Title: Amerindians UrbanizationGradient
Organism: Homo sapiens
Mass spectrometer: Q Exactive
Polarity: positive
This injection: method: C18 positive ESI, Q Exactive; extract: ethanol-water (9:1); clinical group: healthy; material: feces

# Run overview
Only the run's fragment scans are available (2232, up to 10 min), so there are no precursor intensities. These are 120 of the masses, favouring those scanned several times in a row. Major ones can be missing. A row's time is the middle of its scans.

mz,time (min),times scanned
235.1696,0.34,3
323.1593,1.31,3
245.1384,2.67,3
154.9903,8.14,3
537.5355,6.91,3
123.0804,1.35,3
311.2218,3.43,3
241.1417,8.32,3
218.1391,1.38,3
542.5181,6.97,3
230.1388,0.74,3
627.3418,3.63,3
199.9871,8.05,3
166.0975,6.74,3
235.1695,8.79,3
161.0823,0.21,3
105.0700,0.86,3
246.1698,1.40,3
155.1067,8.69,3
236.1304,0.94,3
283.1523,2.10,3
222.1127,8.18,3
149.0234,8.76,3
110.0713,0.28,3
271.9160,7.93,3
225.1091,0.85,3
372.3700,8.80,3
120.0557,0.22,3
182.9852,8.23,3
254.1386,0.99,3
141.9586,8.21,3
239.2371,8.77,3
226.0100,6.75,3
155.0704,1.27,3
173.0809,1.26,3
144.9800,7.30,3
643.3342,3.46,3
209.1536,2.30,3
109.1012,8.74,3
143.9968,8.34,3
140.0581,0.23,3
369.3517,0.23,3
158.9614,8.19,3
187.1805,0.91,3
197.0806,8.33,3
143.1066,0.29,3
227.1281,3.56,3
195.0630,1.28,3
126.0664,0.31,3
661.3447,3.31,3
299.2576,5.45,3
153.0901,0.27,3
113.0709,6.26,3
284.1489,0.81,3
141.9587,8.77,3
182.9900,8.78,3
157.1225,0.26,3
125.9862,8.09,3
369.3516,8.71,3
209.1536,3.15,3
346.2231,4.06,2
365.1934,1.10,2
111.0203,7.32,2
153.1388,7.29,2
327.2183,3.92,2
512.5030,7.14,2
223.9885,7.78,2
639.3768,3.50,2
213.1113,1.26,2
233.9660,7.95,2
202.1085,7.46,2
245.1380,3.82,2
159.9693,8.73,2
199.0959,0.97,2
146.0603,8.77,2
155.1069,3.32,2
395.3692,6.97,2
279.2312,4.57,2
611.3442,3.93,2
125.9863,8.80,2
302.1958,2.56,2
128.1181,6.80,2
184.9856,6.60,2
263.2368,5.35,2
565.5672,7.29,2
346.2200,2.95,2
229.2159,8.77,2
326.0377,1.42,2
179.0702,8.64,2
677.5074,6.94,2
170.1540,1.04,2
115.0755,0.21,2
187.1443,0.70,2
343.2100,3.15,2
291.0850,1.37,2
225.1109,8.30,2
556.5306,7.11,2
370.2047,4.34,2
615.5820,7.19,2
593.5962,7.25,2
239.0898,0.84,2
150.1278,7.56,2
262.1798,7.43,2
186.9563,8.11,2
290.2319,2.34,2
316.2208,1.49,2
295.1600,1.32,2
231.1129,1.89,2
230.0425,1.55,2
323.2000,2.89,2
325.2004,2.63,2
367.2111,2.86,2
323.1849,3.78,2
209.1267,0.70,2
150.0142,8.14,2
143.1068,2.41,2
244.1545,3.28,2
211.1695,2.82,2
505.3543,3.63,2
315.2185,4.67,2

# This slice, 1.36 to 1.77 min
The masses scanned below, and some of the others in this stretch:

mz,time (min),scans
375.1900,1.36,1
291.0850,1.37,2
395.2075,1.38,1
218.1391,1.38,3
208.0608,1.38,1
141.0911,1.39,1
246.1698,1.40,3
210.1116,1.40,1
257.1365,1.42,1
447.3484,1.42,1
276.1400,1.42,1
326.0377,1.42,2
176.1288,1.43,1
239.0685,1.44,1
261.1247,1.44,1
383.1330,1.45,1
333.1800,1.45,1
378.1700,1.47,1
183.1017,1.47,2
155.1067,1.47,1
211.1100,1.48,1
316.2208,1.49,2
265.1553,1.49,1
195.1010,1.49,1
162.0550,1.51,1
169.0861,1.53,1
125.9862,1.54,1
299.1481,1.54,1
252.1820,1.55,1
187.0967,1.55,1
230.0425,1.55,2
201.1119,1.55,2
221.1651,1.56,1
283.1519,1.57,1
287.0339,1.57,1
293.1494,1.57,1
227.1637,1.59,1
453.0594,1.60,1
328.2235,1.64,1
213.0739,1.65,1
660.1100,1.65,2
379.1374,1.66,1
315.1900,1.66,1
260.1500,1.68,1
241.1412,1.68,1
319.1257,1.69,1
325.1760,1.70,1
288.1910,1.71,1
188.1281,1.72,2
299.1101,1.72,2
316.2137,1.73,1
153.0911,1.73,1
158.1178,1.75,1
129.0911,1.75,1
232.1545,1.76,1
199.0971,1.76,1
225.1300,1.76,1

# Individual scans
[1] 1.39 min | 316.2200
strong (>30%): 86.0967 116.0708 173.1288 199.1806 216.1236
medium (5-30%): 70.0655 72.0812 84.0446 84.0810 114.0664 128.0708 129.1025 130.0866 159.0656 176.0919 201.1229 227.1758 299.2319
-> By mass alone: 116.0708 C5H10NO2+, 86.0967 C5H12N+, 84.0810 C5H10N+, 84.0446 C4H6NO+, 72.0812 C4H10N+, 70.0655 C4H8N+. Often a marker: 86.0967 (leucine or isoleucine immonium), 84.0810 (lysine or pipecolate immonium), 70.0655 (proline immonium); isomers are possible. No formula scored well. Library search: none.

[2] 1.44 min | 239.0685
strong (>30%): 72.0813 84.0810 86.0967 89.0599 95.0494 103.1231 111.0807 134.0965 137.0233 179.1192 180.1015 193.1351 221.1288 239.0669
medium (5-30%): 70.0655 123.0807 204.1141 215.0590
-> By mass alone: 134.0965 C9H12N+, 103.1231 C5H15N2+, 89.0599 C4H9O2+, 86.0967 C5H12N+, 84.0810 C5H10N+, 72.0813 C4H10N+, 70.0655 C4H8N+. Often a marker: 89.0599 (polyethylene glycol unit), 86.0967 (leucine or isoleucine immonium), 84.0810 (lysine or pipecolate immonium); isomers are possible. No formula scored well. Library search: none.

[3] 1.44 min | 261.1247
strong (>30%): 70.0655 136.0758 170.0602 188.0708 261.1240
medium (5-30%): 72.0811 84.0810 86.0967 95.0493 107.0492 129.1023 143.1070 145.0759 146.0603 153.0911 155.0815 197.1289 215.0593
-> [M+H]+ of C14H16N2O3; a weak lead is cyclo(tyrosyl-prolyl), O=C1NC(Cc2ccc(O)cc2)C(=O)N2CCCC12 or something close to it.
Peaks: m/z 70.0655 C4H8N+ | m/z 72.0811 C4H10N+ | m/z 84.0810 C5H10N+ | m/z 86.0967 C5H12N+ | m/z 95.0493 C6H7O+ | m/z 107.0492 C7H7O+ | m/z 129.1023 C6H13N2O+ | m/z 136.0758 C8H10NO+ | m/z 145.0759 C9H9N2+ | m/z 146.0603 C9H8NO+ | m/z 153.0911 C9H13O2+ | m/z 155.0815 C7H11N2O2+ | m/z 170.0602 C11H8NO+ (loss of C3H9NO2) | m/z 188.0708 C11H10NO2+ (loss of C3H7NO) | m/z 215.0593 C12H9NO3+• | m/z 261.1240 C14H17N2O3+ precursor

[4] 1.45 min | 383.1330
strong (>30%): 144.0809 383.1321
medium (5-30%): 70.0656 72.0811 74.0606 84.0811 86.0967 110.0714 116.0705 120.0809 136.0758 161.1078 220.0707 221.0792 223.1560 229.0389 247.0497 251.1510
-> Neutral losses: C6H10O5 to 221.0792. By mass alone: 144.0809 C10H10N+, 120.0809 C8H10N+, 116.0705 C5H10NO2+, 86.0967 C5H12N+, 84.0811 C5H10N+, 74.0606 C3H8NO+, 72.0811 C4H10N+, 70.0656 C4H8N+. Often a marker: 120.0809 (phenylalanine immonium), 86.0967 (leucine or isoleucine immonium), 84.0811 (lysine or pipecolate immonium); isomers are possible. No formula scored well. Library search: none.

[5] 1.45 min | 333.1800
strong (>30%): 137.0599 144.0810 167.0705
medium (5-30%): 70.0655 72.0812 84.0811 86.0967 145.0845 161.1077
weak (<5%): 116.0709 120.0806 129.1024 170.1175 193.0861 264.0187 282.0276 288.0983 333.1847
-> Tentative composition C18H25N2O4+.
Peaks: m/z 70.0655 C4H8N+ | m/z 72.0812 C4H10N+ | m/z 84.0811 C5H10N+ | m/z 86.0967 C5H12N+ | m/z 137.0599 C8H9O2+ | m/z 144.0810 C10H10N+ | m/z 161.1077 C10H13N2+ | m/z 167.0705 C9H11O3+ | m/z 333.1847 C18H25N2O4+ precursor

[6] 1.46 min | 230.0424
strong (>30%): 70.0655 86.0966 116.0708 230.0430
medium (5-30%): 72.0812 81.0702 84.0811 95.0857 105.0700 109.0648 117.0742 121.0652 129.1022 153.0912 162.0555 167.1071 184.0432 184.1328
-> By mass alone: 116.0708 C5H10NO2+, 105.0700 C8H9+, 72.0812 C4H10N+, 70.0655 C4H8N+. Often a marker: 70.0655 (proline immonium); isomers are possible. Candidate ion formulas, none certain: C5H13NO7P+, score 0.23. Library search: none.

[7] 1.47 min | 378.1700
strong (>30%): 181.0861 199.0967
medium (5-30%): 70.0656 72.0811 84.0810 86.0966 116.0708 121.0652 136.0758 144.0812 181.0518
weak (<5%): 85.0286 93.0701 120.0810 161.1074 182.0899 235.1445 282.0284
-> By mass alone: 144.0812 C10H10N+, 116.0708 C5H10NO2+, 86.0966 C5H12N+, 84.0810 C5H10N+, 72.0811 C4H10N+, 70.0656 C4H8N+. No formula scored well. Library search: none.

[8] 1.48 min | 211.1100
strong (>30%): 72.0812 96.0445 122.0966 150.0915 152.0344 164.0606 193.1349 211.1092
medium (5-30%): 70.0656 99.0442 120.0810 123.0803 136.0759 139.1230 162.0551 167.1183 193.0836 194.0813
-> By mass alone: 72.0812 C4H10N+, 70.0656 C4H8N+. Often a marker: 70.0656 (proline immonium); isomers are possible. No formula scored well. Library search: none.

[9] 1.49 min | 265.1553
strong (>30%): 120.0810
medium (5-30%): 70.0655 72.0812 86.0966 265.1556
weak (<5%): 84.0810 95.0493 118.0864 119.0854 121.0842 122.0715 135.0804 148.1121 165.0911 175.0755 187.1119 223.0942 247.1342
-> [M+H]+ of C14H20N2O3. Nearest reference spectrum Phenylalanylvaline, CC(C)C(NC(=O)C(N)Cc1ccccc1)C(=O)O; the fit is partial, so an isomer is as likely. Class: Organic acids and derivatives / Carboxylic acids and derivatives.
Peaks: m/z 70.0655 C4H8N+ | m/z 72.0812 C4H10N+ | m/z 84.0810 C5H10N+ | m/z 86.0966 C5H12N+ | m/z 118.0864 C5H12NO2+ | m/z 120.0810 C8H10N+ | m/z 265.1556 C14H21N2O3+ precursor

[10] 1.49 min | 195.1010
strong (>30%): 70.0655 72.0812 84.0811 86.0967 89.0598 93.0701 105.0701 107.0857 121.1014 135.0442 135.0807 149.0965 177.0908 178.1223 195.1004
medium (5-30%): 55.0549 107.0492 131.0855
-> Neutral losses: H2O to 177.0908, CH2O2 to 149.0965, C2H4O2 to 135.0807, CH2O2 + H2O to 131.0855. By mass alone: 131.0855 C10H11+, 107.0857 C8H11+, 105.0701 C8H9+, 93.0701 C7H9+, 89.0598 C4H9O2+, 86.0967 C5H12N+, 84.0811 C5H10N+, 72.0812 C4H10N+, 70.0655 C4H8N+, 55.0549 C4H7+. Often a marker: 89.0598 (polyethylene glycol unit), 86.0967 (leucine or isoleucine immonium), 84.0811 (lysine or pipecolate immonium); isomers are possible. No formula scored well. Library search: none.

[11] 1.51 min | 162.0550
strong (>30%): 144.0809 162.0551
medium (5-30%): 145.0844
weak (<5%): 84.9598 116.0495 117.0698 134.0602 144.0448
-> Ion formula C9H8NO2+; adduct and structure open. Much of the strong signal is not assigned to this ion.

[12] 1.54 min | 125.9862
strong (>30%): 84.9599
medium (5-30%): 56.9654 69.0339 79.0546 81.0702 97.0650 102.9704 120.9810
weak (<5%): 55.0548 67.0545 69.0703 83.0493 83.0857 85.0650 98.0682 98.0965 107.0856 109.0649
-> Probably not a sample metabolite as such: calcium adduct ion, CaC3H4NO2+.

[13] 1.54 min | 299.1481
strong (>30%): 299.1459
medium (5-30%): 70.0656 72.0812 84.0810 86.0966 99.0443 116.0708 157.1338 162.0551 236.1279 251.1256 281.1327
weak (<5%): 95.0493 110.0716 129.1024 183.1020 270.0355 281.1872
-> By mass alone: 116.0708 C5H10NO2+, 86.0966 C5H12N+, 84.0810 C5H10N+, 72.0812 C4H10N+, 70.0656 C4H8N+. Often a marker: 86.0966 (leucine or isoleucine immonium), 84.0810 (lysine or pipecolate immonium), 70.0656 (proline immonium); isomers are possible. No formula scored well. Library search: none.

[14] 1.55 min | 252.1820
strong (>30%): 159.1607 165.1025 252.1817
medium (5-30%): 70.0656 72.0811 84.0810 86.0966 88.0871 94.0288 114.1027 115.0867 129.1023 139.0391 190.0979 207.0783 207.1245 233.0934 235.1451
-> Neutral losses: C2H7N to 207.1245. By mass alone: 159.1607 C7H19N4+, 115.0867 C5H11N2O+, 88.0871 C3H10N3+, 86.0966 C5H12N+, 72.0811 C4H10N+. Often a marker: 86.0966 (leucine or isoleucine immonium); isomers are possible. Candidate ion formulas, none certain: C12H22N5O+, score 0.17. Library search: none.

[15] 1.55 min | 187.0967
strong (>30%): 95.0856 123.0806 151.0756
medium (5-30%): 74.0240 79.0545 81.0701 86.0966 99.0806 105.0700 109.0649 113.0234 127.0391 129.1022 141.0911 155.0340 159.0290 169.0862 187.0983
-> Neutral losses: H2O to 169.0862, 2 H2O to 151.0756, CH2O2 to 141.0911, CH2O2 + H2O to 123.0806. By mass alone: 113.0234 C5H5O3+, 95.0856 C7H11+, 81.0701 C6H9+, 79.0545 C6H7+. No formula scored well. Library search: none.

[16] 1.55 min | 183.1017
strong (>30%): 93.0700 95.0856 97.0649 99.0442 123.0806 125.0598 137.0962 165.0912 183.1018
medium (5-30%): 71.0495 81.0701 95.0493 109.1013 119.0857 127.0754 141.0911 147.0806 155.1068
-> Ion formula C10H15O3+; adduct and structure open.
Peaks: m/z 71.0495 C4H7O+ | m/z 81.0701 C6H9+ | m/z 93.0700 C7H9+ (loss of C3H6O3) | m/z 95.0493 C6H7O+ (loss of C4H8O2) | m/z 95.0856 C7H11+ (loss of C3H4O3) | m/z 97.0649 C6H9O+ (loss of C4H6O2) | m/z 99.0442 C5H7O2+ (loss of C5H8O) | m/z 109.1013 C8H13+ (loss of C2H2O3) | m/z 119.0857 C9H11+ (loss of CH2O2 + H2O) | m/z 123.0806 C8H11O+ (loss of C2H4O2) | m/z 125.0598 C7H9O2+ (loss of C3H6O) | m/z 127.0754 C7H11O2+ (loss of C3H4O) | m/z 137.0962 C9H13O+ (loss of CH2O2) | m/z 141.0911 C8H13O2+ (loss of C2H2O) | m/z 147.0806 C10H11O+ (loss of 2 H2O) | m/z 155.1068 C9H15O2+ (loss of CO) | m/z 165.0912 C10H13O2+ (loss of H2O) | m/z 183.1018 C10H15O3+ precursor

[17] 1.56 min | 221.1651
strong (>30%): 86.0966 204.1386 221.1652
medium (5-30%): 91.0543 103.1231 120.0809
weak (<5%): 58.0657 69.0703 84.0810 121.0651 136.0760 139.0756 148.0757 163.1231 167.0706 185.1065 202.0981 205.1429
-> Ion C13H21N2O+, likely [M+H]+ of C13H20N2O; structure open. Class: Benzene and substituted derivatives.
Peaks: m/z 69.0703 C5H9+ | m/z 86.0966 C5H12N+ | m/z 91.0543 C7H7+ | m/z 103.1231 C5H15N2+ | m/z 120.0809 C8H10N+ | m/z 163.1231 C10H15N2+ (loss of C3H6O) | m/z 204.1386 C13H18NO+ (loss of NH3) | m/z 221.1652 C13H21N2O+ precursor
Candidates for C13H20N2O [M+H]+, with the chance of each: N-(5-aminopentyl)-2-phenylacetamide, NCCCCCNC(=O)Cc1ccccc1 (in silico) (0.23) | none of these (0.77)

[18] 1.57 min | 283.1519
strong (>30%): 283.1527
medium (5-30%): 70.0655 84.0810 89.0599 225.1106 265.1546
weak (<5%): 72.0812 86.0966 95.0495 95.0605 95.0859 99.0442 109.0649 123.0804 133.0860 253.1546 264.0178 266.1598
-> By mass alone: 95.0859 C7H11+, 95.0605 C5H7N2+, 89.0599 C4H9O2+, 86.0966 C5H12N+, 84.0810 C5H10N+, 72.0812 C4H10N+, 70.0655 C4H8N+. Often a marker: 89.0599 (polyethylene glycol unit), 86.0966 (leucine or isoleucine immonium), 84.0810 (lysine or pipecolate immonium); isomers are possible. No formula scored well. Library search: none.

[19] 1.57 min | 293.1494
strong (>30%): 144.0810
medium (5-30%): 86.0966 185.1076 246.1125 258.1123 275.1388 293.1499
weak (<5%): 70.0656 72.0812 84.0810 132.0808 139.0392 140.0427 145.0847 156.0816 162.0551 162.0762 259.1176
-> Ion C15H21N2O4+, likely [M+H]+ of C15H20N2O4; structure open.
Peaks: m/z 70.0656 C4H8N+ | m/z 84.0810 C5H10N+ | m/z 86.0966 C5H12N+ | m/z 139.0392 C7H7O3+ | m/z 144.0810 C10H10N+ | m/z 156.0816 C11H10N+ | m/z 162.0762 C6H12NO4+ | m/z 185.1076 C12H13N2+ | m/z 246.1125 C14H16NO3+ (loss of CH5NO) | m/z 258.1123 C15H16NO3+ (loss of H2O + NH3) | m/z 275.1388 C15H19N2O3+ (loss of H2O) | m/z 293.1499 C15H21N2O4+ precursor
Candidates for C15H20N2O4 [M+H]+, with the chance of each: 2-[2-(1H-indol-3-yl)ethylamino]oxane-3,4,5-triol, OC1COC(NCCc2c[nH]c3ccccc23)C(O)C1O (0.08) | OCC(O)C(O)C(O)C1NCCc2c1[nH]c1ccccc21 (in silico) (0.08) | none of these (0.84)

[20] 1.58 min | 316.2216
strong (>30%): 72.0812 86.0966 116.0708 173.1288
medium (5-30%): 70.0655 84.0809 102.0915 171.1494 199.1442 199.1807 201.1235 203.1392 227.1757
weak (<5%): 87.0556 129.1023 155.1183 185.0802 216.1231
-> Ion C15H30N3O4+, likely [M+H]+ of C15H29N3O4; structure open.
Peaks: m/z 70.0655 C4H8N+ | m/z 72.0812 C4H10N+ | m/z 84.0809 C5H10N+ | m/z 86.0966 C5H12N+ | m/z 87.0556 C3H7N2O+ | m/z 102.0915 C5H12NO+ | m/z 116.0708 C5H10NO2+ | m/z 129.1023 C6H13N2O+ | m/z 155.1183 C8H15N2O+ | m/z 171.1494 C9H19N2O+ | m/z 173.1288 C8H17N2O2+ | m/z 185.0802 C9H13O4+ | m/z 199.1442 C10H19N2O2+ | m/z 199.1807 C11H23N2O+ | m/z 201.1235 C9H17N2O3+ | m/z 203.1392 C9H19N2O3+ | m/z 216.1231 C10H18NO4+ | m/z 227.1757 C12H23N2O2+ (loss of C3H7NO2)
Candidates for C15H29N3O4 [M+H]+, with the chance of each: Ile-Ile-Ala, CCC(C)C(N)C(=O)NC(C(=O)NC(C)C(=O)O)C(C)CC (0.09) | Leu-Ile-Ala, CCC(C)C(NC(=O)C(N)CC(C)C)C(=O)NC(C)C(=O)O (0.09) | Ile-Leu-Ala, CCC(C)C(N)C(=O)NC(CC(C)C)C(=O)NC(C)C(=O)O (0.04) | none of these (0.78)

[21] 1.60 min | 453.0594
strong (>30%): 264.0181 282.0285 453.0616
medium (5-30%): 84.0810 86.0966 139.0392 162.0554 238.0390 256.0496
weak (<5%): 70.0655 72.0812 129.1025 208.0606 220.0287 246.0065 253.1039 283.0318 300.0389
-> By mass alone: 86.0966 C5H12N+, 84.0810 C5H10N+. Candidate ion formulas, none certain: C18H17N2O10S+, score 0.27. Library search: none.

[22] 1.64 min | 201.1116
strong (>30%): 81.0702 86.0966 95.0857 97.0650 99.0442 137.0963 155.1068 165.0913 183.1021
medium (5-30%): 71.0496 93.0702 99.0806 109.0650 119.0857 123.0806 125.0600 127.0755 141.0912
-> Neutral losses: H2O to 183.1021, 2 H2O to 165.0913, CH2O2 to 155.1068, CH2O2 + H2O to 137.0963. By mass alone: 95.0857 C7H11+, 93.0702 C7H9+, 81.0702 C6H9+, 71.0496 C4H7O+. No formula scored well. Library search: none.

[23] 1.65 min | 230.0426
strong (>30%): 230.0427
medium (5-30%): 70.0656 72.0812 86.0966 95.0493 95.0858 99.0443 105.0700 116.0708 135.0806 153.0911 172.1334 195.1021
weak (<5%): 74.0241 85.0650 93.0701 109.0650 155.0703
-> Tentative composition C10H9NNaO4+. Another ion of the same compound would help confirm this.

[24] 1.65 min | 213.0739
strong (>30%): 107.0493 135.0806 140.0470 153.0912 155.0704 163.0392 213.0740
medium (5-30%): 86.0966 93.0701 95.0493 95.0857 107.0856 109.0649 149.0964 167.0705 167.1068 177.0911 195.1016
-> No formula scored well. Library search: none.

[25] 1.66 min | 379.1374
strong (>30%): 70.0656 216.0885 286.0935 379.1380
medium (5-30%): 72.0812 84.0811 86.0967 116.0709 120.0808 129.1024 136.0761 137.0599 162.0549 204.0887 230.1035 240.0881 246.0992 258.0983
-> By mass alone: 120.0808 C8H10N+, 116.0709 C5H10NO2+, 86.0967 C5H12N+, 84.0811 C5H10N+, 72.0812 C4H10N+, 70.0656 C4H8N+. Often a marker: 86.0967 (leucine or isoleucine immonium), 84.0811 (lysine or pipecolate immonium), 70.0656 (proline immonium); isomers are possible. No formula scored well. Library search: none.

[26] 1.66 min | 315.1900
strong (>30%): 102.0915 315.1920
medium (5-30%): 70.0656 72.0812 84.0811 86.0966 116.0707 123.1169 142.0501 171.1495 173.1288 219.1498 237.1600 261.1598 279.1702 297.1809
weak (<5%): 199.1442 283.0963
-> Tentative composition C15H27N2O5+.
Peaks: m/z 70.0656 C4H8N+ | m/z 72.0812 C4H10N+ | m/z 84.0811 C5H10N+ | m/z 86.0966 C5H12N+ | m/z 102.0915 C5H12NO+ | m/z 116.0707 C5H10NO2+ | m/z 123.1169 C9H15+ | m/z 142.0501 C6H8NO3+ | m/z 171.1495 C9H19N2O+ | m/z 173.1288 C8H17N2O2+ | m/z 199.1442 C10H19N2O2+ | m/z 219.1498 C13H19N2O+ | m/z 237.1600 C13H21N2O2+ (loss of C2H6O3) | m/z 261.1598 C15H21N2O2+ (loss of 3 H2O) | m/z 279.1702 C15H23N2O3+ (loss of 2 H2O) | m/z 297.1809 C15H25N2O4+ (loss of H2O) | m/z 315.1920 C15H27N2O5+ precursor

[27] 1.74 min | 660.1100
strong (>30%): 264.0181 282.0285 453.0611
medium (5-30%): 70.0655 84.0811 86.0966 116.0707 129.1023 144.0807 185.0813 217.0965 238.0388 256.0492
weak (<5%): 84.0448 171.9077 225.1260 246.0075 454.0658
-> By mass alone: 144.0807 C10H10N+, 116.0707 C5H10NO2+, 86.0966 C5H12N+, 84.0811 C5H10N+, 70.0655 C4H8N+. Often a marker: 86.0966 (leucine or isoleucine immonium); isomers are possible. No formula scored well. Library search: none.

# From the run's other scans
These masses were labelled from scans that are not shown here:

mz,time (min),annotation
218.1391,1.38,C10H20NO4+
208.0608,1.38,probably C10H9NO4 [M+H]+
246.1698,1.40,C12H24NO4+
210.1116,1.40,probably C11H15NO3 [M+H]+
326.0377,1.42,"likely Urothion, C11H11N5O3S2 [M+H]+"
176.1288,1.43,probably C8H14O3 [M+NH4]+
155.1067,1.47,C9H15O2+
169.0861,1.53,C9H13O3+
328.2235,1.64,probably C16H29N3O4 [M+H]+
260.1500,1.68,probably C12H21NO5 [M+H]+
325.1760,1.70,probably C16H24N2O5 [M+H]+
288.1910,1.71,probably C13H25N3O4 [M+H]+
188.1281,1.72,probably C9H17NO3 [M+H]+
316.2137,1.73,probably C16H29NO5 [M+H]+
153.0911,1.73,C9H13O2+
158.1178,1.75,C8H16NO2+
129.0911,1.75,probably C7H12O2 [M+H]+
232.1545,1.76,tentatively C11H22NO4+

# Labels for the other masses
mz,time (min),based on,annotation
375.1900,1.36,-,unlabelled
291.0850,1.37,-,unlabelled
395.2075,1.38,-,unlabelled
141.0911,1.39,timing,probably [M+H-H2O]+ of the molecule that gives 176.1288 (C8H14O3)
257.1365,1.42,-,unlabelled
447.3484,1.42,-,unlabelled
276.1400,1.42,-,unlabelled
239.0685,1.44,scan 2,unlabelled
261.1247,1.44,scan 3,"tentatively cyclo(tyrosyl-prolyl) or an isomer, C14H16N2O3 [M+H]+"
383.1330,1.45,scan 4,unlabelled
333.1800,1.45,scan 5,tentatively C18H25N2O4+
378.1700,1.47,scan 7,unlabelled
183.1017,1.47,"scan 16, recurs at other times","C10H15O3+ (perhaps background, or a peak's tail)"
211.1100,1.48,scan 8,unlabelled
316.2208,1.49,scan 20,probably C15H29N3O4 [M+H]+
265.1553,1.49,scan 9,"tentatively Phenylalanylvaline or an isomer, C14H20N2O3 [M+H]+"
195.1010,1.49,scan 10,unlabelled
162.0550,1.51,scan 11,probably C9H8NO2+ (the spectrum may be mixed)
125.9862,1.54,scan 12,probably a calcium adduct ion
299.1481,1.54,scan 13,unlabelled
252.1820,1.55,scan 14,unlabelled
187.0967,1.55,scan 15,unlabelled
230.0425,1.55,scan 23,tentatively C10H9NNaO4+
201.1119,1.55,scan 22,unlabelled
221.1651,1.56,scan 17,probably C13H20N2O [M+H]+
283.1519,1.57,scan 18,unlabelled
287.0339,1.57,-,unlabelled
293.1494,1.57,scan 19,probably C15H20N2O4 [M+H]+
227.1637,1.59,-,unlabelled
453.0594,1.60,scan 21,unlabelled
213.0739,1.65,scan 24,unlabelled
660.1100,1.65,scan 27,unlabelled
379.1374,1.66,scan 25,unlabelled
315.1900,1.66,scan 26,tentatively C15H27N2O5+
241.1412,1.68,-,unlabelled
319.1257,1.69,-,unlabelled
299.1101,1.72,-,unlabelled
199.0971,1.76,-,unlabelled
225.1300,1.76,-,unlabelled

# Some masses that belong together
- At 1.43 min, 2 masses probably come from one molecule, C8H14O3: 176.1288 [M+NH4]+ and 141.0911 [M+H-H2O]+.